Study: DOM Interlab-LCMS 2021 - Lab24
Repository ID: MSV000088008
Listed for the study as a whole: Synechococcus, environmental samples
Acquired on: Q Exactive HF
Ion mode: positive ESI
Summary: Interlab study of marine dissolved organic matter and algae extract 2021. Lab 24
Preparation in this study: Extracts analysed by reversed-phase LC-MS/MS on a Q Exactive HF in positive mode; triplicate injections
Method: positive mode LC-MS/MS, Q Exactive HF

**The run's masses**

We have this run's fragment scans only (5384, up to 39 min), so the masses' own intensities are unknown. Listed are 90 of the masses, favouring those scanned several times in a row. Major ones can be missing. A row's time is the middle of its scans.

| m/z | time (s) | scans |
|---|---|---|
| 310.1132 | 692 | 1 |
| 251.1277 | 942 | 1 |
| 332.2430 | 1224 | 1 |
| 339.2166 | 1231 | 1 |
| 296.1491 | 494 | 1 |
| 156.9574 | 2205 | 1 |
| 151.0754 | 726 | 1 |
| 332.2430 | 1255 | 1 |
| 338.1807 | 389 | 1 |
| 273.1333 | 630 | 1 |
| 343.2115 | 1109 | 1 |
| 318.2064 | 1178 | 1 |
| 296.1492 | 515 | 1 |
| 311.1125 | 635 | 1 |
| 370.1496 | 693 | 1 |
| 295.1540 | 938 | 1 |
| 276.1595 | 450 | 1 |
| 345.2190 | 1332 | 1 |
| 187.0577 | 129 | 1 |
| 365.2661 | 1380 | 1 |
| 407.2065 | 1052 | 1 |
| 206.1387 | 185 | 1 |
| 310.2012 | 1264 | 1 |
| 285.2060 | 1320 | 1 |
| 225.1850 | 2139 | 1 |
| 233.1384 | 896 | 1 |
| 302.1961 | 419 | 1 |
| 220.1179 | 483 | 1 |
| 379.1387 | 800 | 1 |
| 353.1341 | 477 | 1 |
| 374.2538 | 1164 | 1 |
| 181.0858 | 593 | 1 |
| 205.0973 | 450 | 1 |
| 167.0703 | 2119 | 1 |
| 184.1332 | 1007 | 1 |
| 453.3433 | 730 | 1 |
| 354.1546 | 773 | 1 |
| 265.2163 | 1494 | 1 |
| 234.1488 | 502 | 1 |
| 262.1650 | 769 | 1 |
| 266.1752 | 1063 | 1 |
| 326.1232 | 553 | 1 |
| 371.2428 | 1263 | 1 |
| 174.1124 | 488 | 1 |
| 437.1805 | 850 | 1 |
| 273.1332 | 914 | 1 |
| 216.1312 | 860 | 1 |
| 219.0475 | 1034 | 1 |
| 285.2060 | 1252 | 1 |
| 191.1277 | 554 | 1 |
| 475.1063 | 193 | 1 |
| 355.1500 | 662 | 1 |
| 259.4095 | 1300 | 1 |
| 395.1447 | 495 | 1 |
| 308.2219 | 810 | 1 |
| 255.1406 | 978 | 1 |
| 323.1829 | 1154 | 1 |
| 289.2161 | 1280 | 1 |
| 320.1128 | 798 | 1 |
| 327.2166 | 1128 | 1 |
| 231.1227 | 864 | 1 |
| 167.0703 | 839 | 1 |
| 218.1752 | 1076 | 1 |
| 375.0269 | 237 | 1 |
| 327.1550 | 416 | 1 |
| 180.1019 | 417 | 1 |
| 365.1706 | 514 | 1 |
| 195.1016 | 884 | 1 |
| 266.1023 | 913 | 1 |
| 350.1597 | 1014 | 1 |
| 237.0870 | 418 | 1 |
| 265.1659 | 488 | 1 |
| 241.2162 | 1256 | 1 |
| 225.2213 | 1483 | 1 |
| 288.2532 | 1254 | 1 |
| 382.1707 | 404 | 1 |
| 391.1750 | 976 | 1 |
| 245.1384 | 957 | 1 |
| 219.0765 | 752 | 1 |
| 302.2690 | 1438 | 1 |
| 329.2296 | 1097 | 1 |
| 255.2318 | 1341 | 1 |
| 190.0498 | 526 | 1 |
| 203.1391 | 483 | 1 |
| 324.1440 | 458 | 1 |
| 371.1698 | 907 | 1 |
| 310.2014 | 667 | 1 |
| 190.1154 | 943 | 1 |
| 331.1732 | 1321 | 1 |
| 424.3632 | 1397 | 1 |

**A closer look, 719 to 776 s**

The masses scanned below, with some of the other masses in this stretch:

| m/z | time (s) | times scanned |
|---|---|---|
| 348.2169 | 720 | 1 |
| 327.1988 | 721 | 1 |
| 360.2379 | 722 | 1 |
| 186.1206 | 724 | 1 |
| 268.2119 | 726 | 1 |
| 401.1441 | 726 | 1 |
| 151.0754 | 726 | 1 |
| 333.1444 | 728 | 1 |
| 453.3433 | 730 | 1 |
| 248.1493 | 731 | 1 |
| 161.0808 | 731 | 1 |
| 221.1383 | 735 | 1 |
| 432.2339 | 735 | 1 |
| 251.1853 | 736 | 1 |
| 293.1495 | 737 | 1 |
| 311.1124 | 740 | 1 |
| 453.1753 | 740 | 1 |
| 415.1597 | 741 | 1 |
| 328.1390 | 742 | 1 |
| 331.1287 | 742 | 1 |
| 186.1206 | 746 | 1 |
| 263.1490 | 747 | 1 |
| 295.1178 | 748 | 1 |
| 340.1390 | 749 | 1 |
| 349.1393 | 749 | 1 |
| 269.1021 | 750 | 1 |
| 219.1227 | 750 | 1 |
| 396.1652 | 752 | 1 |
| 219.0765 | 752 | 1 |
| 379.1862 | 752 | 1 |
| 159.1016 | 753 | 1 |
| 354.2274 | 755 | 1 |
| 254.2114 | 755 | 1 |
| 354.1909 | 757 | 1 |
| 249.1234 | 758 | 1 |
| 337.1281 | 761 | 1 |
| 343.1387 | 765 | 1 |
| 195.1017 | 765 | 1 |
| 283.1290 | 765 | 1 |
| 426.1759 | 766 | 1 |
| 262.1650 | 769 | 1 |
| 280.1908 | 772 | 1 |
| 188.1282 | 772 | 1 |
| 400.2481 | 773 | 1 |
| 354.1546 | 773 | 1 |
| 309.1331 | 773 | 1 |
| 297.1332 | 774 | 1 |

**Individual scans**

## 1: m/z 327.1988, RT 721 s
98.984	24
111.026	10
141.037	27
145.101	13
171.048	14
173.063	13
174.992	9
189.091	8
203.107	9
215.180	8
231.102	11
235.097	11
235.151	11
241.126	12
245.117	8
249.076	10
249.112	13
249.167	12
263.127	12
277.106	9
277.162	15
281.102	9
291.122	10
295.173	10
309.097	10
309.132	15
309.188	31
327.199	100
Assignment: Neutral losses: H2O to 309.188, CH4O to 295.173.

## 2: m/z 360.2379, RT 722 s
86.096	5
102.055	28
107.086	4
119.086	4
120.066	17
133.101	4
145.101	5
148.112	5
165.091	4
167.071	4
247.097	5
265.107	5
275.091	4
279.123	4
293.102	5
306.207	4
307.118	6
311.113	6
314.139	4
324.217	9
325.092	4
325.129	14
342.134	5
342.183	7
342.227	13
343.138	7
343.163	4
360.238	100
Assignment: Neutral losses: H2O to 342.227, 2 H2O to 324.217, 3 H2O to 306.207. Low-mass fragments fit 148.112 C10H14N+, 145.101 C11H13+, 133.101 C10H13+, 120.066 C4H10NO3+, 119.086 C9H11+, 107.086 C8H11+, 102.055 C4H8NO2+, 86.096 C5H12N+. Often a marker: 86.096 (leucine or isoleucine immonium); isomers are possible.

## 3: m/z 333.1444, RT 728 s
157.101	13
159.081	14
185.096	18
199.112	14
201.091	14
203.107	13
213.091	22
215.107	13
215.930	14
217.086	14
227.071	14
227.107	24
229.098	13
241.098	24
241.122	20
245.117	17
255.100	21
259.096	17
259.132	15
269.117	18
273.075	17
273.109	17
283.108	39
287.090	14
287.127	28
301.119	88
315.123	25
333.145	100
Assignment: Ion formula probably C17H21N2O5+. The call may need more than this one scan.
Peaks:
333.145 = precursor
301.119 = C16H17N2O4+ (loss of CH4O)
283.108 = C16H15N2O3+
259.096 = C15H15O4+ (loss of C2H6N2O)
245.117 = C15H17O3+ (loss of C2H4N2O2)
241.122 = C16H17O2+ (loss of CH4N2O3)
241.098 = C14H13N2O2+ (loss of C3H8O3)
229.098 = C13H13N2O2+ (loss of C4H8O3)
227.107 = C15H15O2+ (loss of C2H6N2O3)
227.071 = C14H11O3+ (loss of C3H10N2O2)
217.086 = C13H13O3+ (loss of C4H8N2O2)
215.107 = C14H15O2+ (loss of C3H6N2O3)
213.091 = C14H13O2+ (loss of C3H8N2O3)
203.107 = C13H15O2+ (loss of C4H6N2O3)
201.091 = C13H13O2+ (loss of C4H8N2O3)
199.112 = C14H15O+ (loss of C3H6N2O4)
185.096 = C13H13O+ (loss of C4H8N2O4)
159.081 = C11H11O+ (loss of C6H10N2O4)
157.101 = C12H13+ (loss of C5H8N2O5)

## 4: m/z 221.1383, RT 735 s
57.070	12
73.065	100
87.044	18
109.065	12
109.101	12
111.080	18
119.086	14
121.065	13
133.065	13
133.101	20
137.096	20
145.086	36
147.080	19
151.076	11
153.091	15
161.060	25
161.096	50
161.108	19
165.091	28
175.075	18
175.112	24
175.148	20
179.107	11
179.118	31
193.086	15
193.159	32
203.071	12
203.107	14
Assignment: C10H21O5+; most likely C10H20O5 as [M+H]+. No structure assigned.

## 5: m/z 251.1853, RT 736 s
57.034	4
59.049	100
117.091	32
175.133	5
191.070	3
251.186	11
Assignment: Tentatively Tetrapropylene glycol, CC(O)COC(C)COC(C)COC(C)CO or a related isomer (C12H26O5, [M+H]+). Class: Organooxygen compounds.
Peaks:
251.186 = precursor
175.133 = C9H19O3+ (loss of C3H8O2)
117.091 = C6H13O2+ (loss of C6H14O3)
59.049 = C3H7O+ (loss of C9H20O4)
57.034 = C3H5O+
Chance of each structure for C12H26O5 [M+H]+:
Tetrapropylene glycol, CC(O)COC(C)COC(C)COC(C)CO: 0.26
CC(O)COCC(C)OC(C)COCC(C)O: 0.11
something else: 0.63

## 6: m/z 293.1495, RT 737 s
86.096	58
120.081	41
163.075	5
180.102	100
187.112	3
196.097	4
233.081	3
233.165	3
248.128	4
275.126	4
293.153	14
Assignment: C15H21N2O4+; most likely C15H20N2O4 as [M+H]+. No structure assigned.
Peaks:
293.153 = precursor
180.102 = C10H14NO2+ (loss of C5H7NO2)
163.075 = C10H11O2+ (loss of C5H10N2O2)
120.081 = C8H10N+ (loss of C7H11NO4)
86.096 = C5H12N+

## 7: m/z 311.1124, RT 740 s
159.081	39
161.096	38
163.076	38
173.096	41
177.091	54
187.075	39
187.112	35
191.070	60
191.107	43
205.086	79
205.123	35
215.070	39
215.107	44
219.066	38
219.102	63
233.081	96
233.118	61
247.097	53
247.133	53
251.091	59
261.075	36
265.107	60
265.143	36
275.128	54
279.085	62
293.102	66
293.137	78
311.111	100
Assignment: C15H19O7+; most likely C15H18O7 as [M+H]+. No structure assigned.
Peaks:
311.111 = precursor
293.102 = C15H17O6+ (loss of H2O)
265.107 = C14H17O5+ (loss of CH2O2)
261.075 = C14H13O5+
251.091 = C13H15O5+ (loss of C2H4O2)
247.097 = C14H15O4+ (loss of CH2O2 + H2O)
233.118 = C14H17O3+ (loss of CH2O4)
233.081 = C13H13O4+ (loss of C2H6O3)
219.102 = C13H15O3+ (loss of C2H4O4)
219.066 = C12H11O4+ (loss of C3H8O3)
215.107 = C14H15O2+ (loss of CH4O5)
215.070 = C13H11O3+
205.123 = C13H17O2+ (loss of C2H2O5)
205.086 = C12H13O3+ (loss of C3H6O4)
191.107 = C12H15O2+ (loss of C3H4O5)
191.070 = C11H11O3+ (loss of C4H8O4)
187.112 = C13H15O+ (loss of C2H4O6)
187.075 = C12H11O2+ (loss of C3H8O5)
177.091 = C11H13O2+ (loss of C4H6O5)
173.096 = C12H13O+ (loss of C3H6O6)
163.076 = C10H11O2+ (loss of C5H8O5)
161.096 = C11H13O+ (loss of C4H6O6)
159.081 = C11H11O+ (loss of C4H8O6)

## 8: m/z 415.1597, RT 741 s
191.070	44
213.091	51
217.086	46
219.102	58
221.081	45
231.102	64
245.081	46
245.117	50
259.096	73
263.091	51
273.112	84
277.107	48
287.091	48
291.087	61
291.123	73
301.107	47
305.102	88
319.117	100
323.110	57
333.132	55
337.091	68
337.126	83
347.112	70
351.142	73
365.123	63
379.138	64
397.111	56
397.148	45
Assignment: C19H27O10+; most likely C19H26O10 as [M+H]+. No structure assigned.
Peaks:
397.148 = C19H25O9+ (loss of H2O)
379.138 = C19H23O8+ (loss of 2 H2O)
365.123 = C18H21O8+
347.112 = C18H19O7+
337.091 = C16H17O8+
319.117 = C17H19O6+
305.102 = C16H17O6+
301.107 = C17H17O5+
291.123 = C16H19O5+ (loss of C3H8O5)
287.091 = C16H15O5+
277.107 = C15H17O5+ (loss of C4H10O5)
273.112 = C16H17O4+
263.091 = C14H15O5+ (loss of C5H12O5)
245.117 = C15H17O3+ (loss of C4H10O7)
231.102 = C14H15O3+ (loss of C5H12O7)
221.081 = C12H13O4+ (loss of C7H14O6)
219.102 = C13H15O3+ (loss of C6H12O7)
217.086 = C13H13O3+ (loss of C6H14O7)
213.091 = C14H13O2+
191.070 = C11H11O3+

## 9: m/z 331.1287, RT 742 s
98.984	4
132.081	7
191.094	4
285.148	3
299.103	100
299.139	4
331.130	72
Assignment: Neutral losses: CH4O to 299.103. Formula candidates: C17H19N2O5+ 0.58. Top candidate: [M+H]+ of C17H18N2O5. Assuming C17H19N2O5+: peaks explained: 299.103 C16H15N2O4+, 132.081 C9H10N+.

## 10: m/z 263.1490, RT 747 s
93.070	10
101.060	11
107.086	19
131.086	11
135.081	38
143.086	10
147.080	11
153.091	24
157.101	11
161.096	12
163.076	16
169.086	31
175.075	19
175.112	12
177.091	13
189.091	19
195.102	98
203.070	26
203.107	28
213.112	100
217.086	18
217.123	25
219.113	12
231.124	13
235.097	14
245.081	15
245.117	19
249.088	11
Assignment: C12H23O6+; most likely C12H22O6 as [M+H]+. No structure assigned.
Peaks:
231.124 = C11H19O5+ (loss of CH4O)
213.112 = C11H17O4+
195.102 = C11H15O3+
177.091 = C11H13O2+
175.075 = C11H11O2+
169.086 = C9H13O3+
163.076 = C10H11O2+
161.096 = C11H13O+
153.091 = C9H13O2+
147.080 = C10H11O+
143.086 = C11H11+
135.081 = C9H11O+
131.086 = C10H11+
107.086 = C8H11+
101.060 = C5H9O2+ (loss of C7H14O4)
93.070 = C7H9+

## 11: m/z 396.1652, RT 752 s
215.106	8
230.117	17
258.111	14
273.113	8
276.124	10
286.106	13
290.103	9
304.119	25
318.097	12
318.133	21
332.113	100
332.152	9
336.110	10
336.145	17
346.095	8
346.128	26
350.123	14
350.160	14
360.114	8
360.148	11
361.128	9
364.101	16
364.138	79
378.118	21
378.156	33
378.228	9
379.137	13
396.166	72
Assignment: C19H26NO8+; most likely C19H25NO8 as [M+H]+. No structure assigned.
Peaks:
396.166 = precursor
378.156 = C19H24NO7+ (loss of H2O)
361.128 = C19H21O7+ (loss of H2O + NH3)
350.160 = C18H24NO6+ (loss of CH2O2)
350.123 = C17H20NO7+ (loss of C2H6O)
346.128 = C18H20NO6+
336.145 = C17H22NO6+ (loss of C2H4O2)
332.113 = C17H18NO6+
318.133 = C17H20NO5+ (loss of C2H6O3)
318.097 = C16H16NO6+
304.119 = C16H18NO5+ (loss of C3H8O3)
290.103 = C15H16NO5+ (loss of C4H10O3)
276.124 = C15H18NO4+ (loss of C4H8O4)
273.113 = C16H17O4+ (loss of C3H9NO4)
230.117 = C14H16NO2+ (loss of C5H10O6)
215.106 = C14H15O2+ (loss of C5H11NO6)

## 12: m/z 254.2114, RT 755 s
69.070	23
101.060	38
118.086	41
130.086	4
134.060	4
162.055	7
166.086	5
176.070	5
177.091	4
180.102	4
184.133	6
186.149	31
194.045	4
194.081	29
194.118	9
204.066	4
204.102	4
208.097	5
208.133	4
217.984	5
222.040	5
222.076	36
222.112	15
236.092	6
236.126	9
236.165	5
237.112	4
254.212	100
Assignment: Ion formula C15H28NO2+; adduct and structure open.

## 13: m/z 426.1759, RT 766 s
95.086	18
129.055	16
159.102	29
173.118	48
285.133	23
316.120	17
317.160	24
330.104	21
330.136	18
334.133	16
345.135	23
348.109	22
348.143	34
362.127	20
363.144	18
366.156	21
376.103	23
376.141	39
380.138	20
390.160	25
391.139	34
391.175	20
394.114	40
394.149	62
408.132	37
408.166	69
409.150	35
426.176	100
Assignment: Ion formula probably C20H28NO9+.
Peaks:
426.176 = precursor
409.150 = C20H25O9+ (loss of NH3)
408.166 = C20H26NO8+ (loss of H2O)
394.149 = C19H24NO8+ (loss of CH4O)
391.139 = C20H23O8+ (loss of H2O + NH3)
366.156 = C18H24NO7+ (loss of C2H4O2)
363.144 = C19H23O7+ (loss of CH5NO2)
348.109 = C17H18NO7+
317.160 = C15H25O7+ (loss of C5H3NO2)
285.133 = C14H21O6+ (loss of C6H7NO3)
173.118 = C9H17O3+
159.102 = C8H15O3+
129.055 = C6H9O3+
95.086 = C7H11+

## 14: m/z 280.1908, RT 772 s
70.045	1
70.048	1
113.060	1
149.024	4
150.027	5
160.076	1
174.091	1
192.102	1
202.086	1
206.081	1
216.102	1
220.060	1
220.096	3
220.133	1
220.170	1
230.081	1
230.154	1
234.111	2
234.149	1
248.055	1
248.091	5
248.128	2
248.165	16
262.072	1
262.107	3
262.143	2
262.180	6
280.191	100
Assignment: Ion formula probably C16H26NO3+.
Peaks:
280.191 = precursor
262.180 = C16H24NO2+ (loss of H2O)
248.165 = C15H22NO2+ (loss of CH4O)
234.149 = C14H20NO2+ (loss of C2H6O)
230.154 = C15H20NO+
220.170 = C14H22NO+ (loss of C2H4O2)
220.133 = C13H18NO2+ (loss of C3H8O)
192.102 = C11H14NO2+ (loss of C5H12O)
149.024 = C8H5O3+
113.060 = C6H9O2+ (loss of C10H17NO)

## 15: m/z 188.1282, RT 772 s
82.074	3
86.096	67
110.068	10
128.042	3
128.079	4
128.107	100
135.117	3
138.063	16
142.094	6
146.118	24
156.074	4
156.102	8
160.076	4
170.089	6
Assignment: C9H18NO3+; most likely C9H17NO3 as [M+H]+. No structure assigned. Class: Carboxylic acids and derivatives.
Peaks:
156.102 = C8H14NO2+ (loss of CH4O)
146.118 = C7H16NO2+ (loss of C2H2O)
128.107 = C7H14NO+ (loss of C2H4O2)
86.096 = C5H12N+ (loss of C4H6O3)

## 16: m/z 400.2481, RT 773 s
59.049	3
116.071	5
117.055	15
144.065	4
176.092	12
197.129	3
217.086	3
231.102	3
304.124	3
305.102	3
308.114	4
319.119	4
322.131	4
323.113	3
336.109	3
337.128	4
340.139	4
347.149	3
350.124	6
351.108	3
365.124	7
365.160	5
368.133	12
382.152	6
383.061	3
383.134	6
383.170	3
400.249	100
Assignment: Low-mass fragments fit 144.065 C6H10NO3+, 117.055 C5H9O3+, 116.071 C5H10NO2+, 59.049 C3H7O+.

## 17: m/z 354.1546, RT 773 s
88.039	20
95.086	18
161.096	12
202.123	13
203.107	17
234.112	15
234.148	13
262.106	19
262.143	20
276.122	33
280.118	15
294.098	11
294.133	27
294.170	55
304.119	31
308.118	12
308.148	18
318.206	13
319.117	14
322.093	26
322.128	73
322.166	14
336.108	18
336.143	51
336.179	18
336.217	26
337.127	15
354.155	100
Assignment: C17H24NO7+; most likely C17H23NO7 as [M+H]+. No structure assigned.
Peaks:
354.155 = precursor
322.128 = C16H20NO6+ (loss of CH4O)
319.117 = C17H19O6+ (loss of H2O + NH3)
304.119 = C16H18NO5+
294.133 = C15H20NO5+ (loss of C2H4O2)
294.098 = C14H16NO6+ (loss of C3H8O)
280.118 = C14H18NO5+ (loss of C3H6O2)
234.148 = C14H20NO2+ (loss of C3H4O5)
234.112 = C13H16NO3+ (loss of C4H8O4)
203.107 = C13H15O2+ (loss of C4H9NO5)
202.123 = C13H16NO+ (loss of C4H8O6)
161.096 = C11H13O+ (loss of C6H11NO6)
95.086 = C7H11+
88.039 = C3H6NO2+

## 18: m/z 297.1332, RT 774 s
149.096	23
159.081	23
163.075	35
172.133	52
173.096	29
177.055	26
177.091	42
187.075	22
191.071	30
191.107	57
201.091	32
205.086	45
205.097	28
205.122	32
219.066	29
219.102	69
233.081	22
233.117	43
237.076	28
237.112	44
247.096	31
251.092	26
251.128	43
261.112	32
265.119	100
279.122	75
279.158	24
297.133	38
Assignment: C15H21O6+; most likely C15H20O6 as [M+H]+. No structure assigned.
Peaks:
297.133 = precursor
279.122 = C15H19O5+ (loss of H2O)
261.112 = C15H17O4+ (loss of 2 H2O)
251.128 = C14H19O4+ (loss of CH2O2)
251.092 = C13H15O5+ (loss of C2H6O)
247.096 = C14H15O4+
237.112 = C13H17O4+ (loss of C2H4O2)
237.076 = C12H13O5+ (loss of C3H8O)
233.117 = C14H17O3+ (loss of CH2O2 + H2O)
233.081 = C13H13O4+
219.102 = C13H15O3+ (loss of C2H6O3)
219.066 = C12H11O4+
205.122 = C13H17O2+ (loss of C2H4O4)
205.086 = C12H13O3+ (loss of C3H8O3)
201.091 = C13H13O2+
191.107 = C12H15O2+ (loss of C3H6O4)
191.071 = C11H11O3+ (loss of C4H10O3)
187.075 = C12H11O2+
177.091 = C11H13O2+ (loss of C4H8O4)
177.055 = C10H9O3+ (loss of C5H12O3)
173.096 = C12H13O+ (loss of C3H8O5)
163.075 = C10H11O2+ (loss of C5H10O4)
159.081 = C11H11O+ (loss of C4H10O5)
149.096 = C10H13O+ (loss of C5H8O5)

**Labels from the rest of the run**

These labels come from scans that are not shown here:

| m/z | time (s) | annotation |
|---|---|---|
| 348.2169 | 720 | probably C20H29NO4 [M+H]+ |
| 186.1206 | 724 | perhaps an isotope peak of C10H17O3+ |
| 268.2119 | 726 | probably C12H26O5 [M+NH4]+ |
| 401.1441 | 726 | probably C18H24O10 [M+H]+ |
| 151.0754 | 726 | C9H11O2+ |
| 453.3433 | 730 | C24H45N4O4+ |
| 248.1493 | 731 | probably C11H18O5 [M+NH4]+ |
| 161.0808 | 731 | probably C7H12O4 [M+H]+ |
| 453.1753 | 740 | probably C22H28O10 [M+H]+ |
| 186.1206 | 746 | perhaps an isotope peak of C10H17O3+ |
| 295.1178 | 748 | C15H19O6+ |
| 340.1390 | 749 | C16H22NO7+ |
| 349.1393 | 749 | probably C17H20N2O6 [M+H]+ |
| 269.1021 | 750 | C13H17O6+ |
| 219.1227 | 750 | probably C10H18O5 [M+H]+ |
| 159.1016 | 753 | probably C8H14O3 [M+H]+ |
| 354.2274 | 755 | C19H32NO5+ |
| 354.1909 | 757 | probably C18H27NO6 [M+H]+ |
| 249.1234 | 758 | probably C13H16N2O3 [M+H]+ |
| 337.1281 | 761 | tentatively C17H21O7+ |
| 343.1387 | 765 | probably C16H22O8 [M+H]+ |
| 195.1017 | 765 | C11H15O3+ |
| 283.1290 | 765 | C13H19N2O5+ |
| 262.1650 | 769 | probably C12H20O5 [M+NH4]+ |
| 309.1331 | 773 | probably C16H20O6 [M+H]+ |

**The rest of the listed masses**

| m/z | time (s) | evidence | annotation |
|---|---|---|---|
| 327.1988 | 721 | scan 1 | not assigned |
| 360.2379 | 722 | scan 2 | not assigned |
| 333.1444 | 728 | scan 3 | tentatively C17H21N2O5+ |
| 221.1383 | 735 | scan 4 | probably C10H20O5 [M+H]+ |
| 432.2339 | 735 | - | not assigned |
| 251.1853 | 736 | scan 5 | tentatively Tetrapropylene glycol or an isomer, C12H26O5 [M+H]+, usually a lab contaminant |
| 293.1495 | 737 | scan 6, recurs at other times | probably C15H20N2O4 [M+H]+ (perhaps background, or a peak's tail) |
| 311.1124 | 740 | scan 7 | probably C15H18O7 [M+H]+ |
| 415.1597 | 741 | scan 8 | probably C19H26O10 [M+H]+ |
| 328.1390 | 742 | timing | probably [M+NH4]+ of the molecule that gives 311.1124 (C15H18O7) |
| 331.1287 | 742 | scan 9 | not assigned |
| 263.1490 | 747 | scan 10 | probably C12H22O6 [M+H]+ |
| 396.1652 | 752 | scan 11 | probably C19H25NO8 [M+H]+ |
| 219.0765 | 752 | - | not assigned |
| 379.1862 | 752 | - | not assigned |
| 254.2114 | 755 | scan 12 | probably C15H28NO2+ |
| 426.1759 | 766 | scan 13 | tentatively C20H28NO9+ |
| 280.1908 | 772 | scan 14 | tentatively C16H26NO3+ |
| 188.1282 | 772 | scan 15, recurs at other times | probably C9H17NO3 [M+H]+ (perhaps background, or a peak's tail) |
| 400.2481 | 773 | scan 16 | not assigned |
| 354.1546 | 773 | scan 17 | probably C17H23NO7 [M+H]+ |
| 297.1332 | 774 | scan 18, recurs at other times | probably C15H20O6 [M+H]+ (perhaps background, or a peak's tail) |

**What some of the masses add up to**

- At 740 s, 2 masses probably come from one molecule, C15H18O7: 311.1124 [M+H]+ and 328.1390 [M+NH4]+.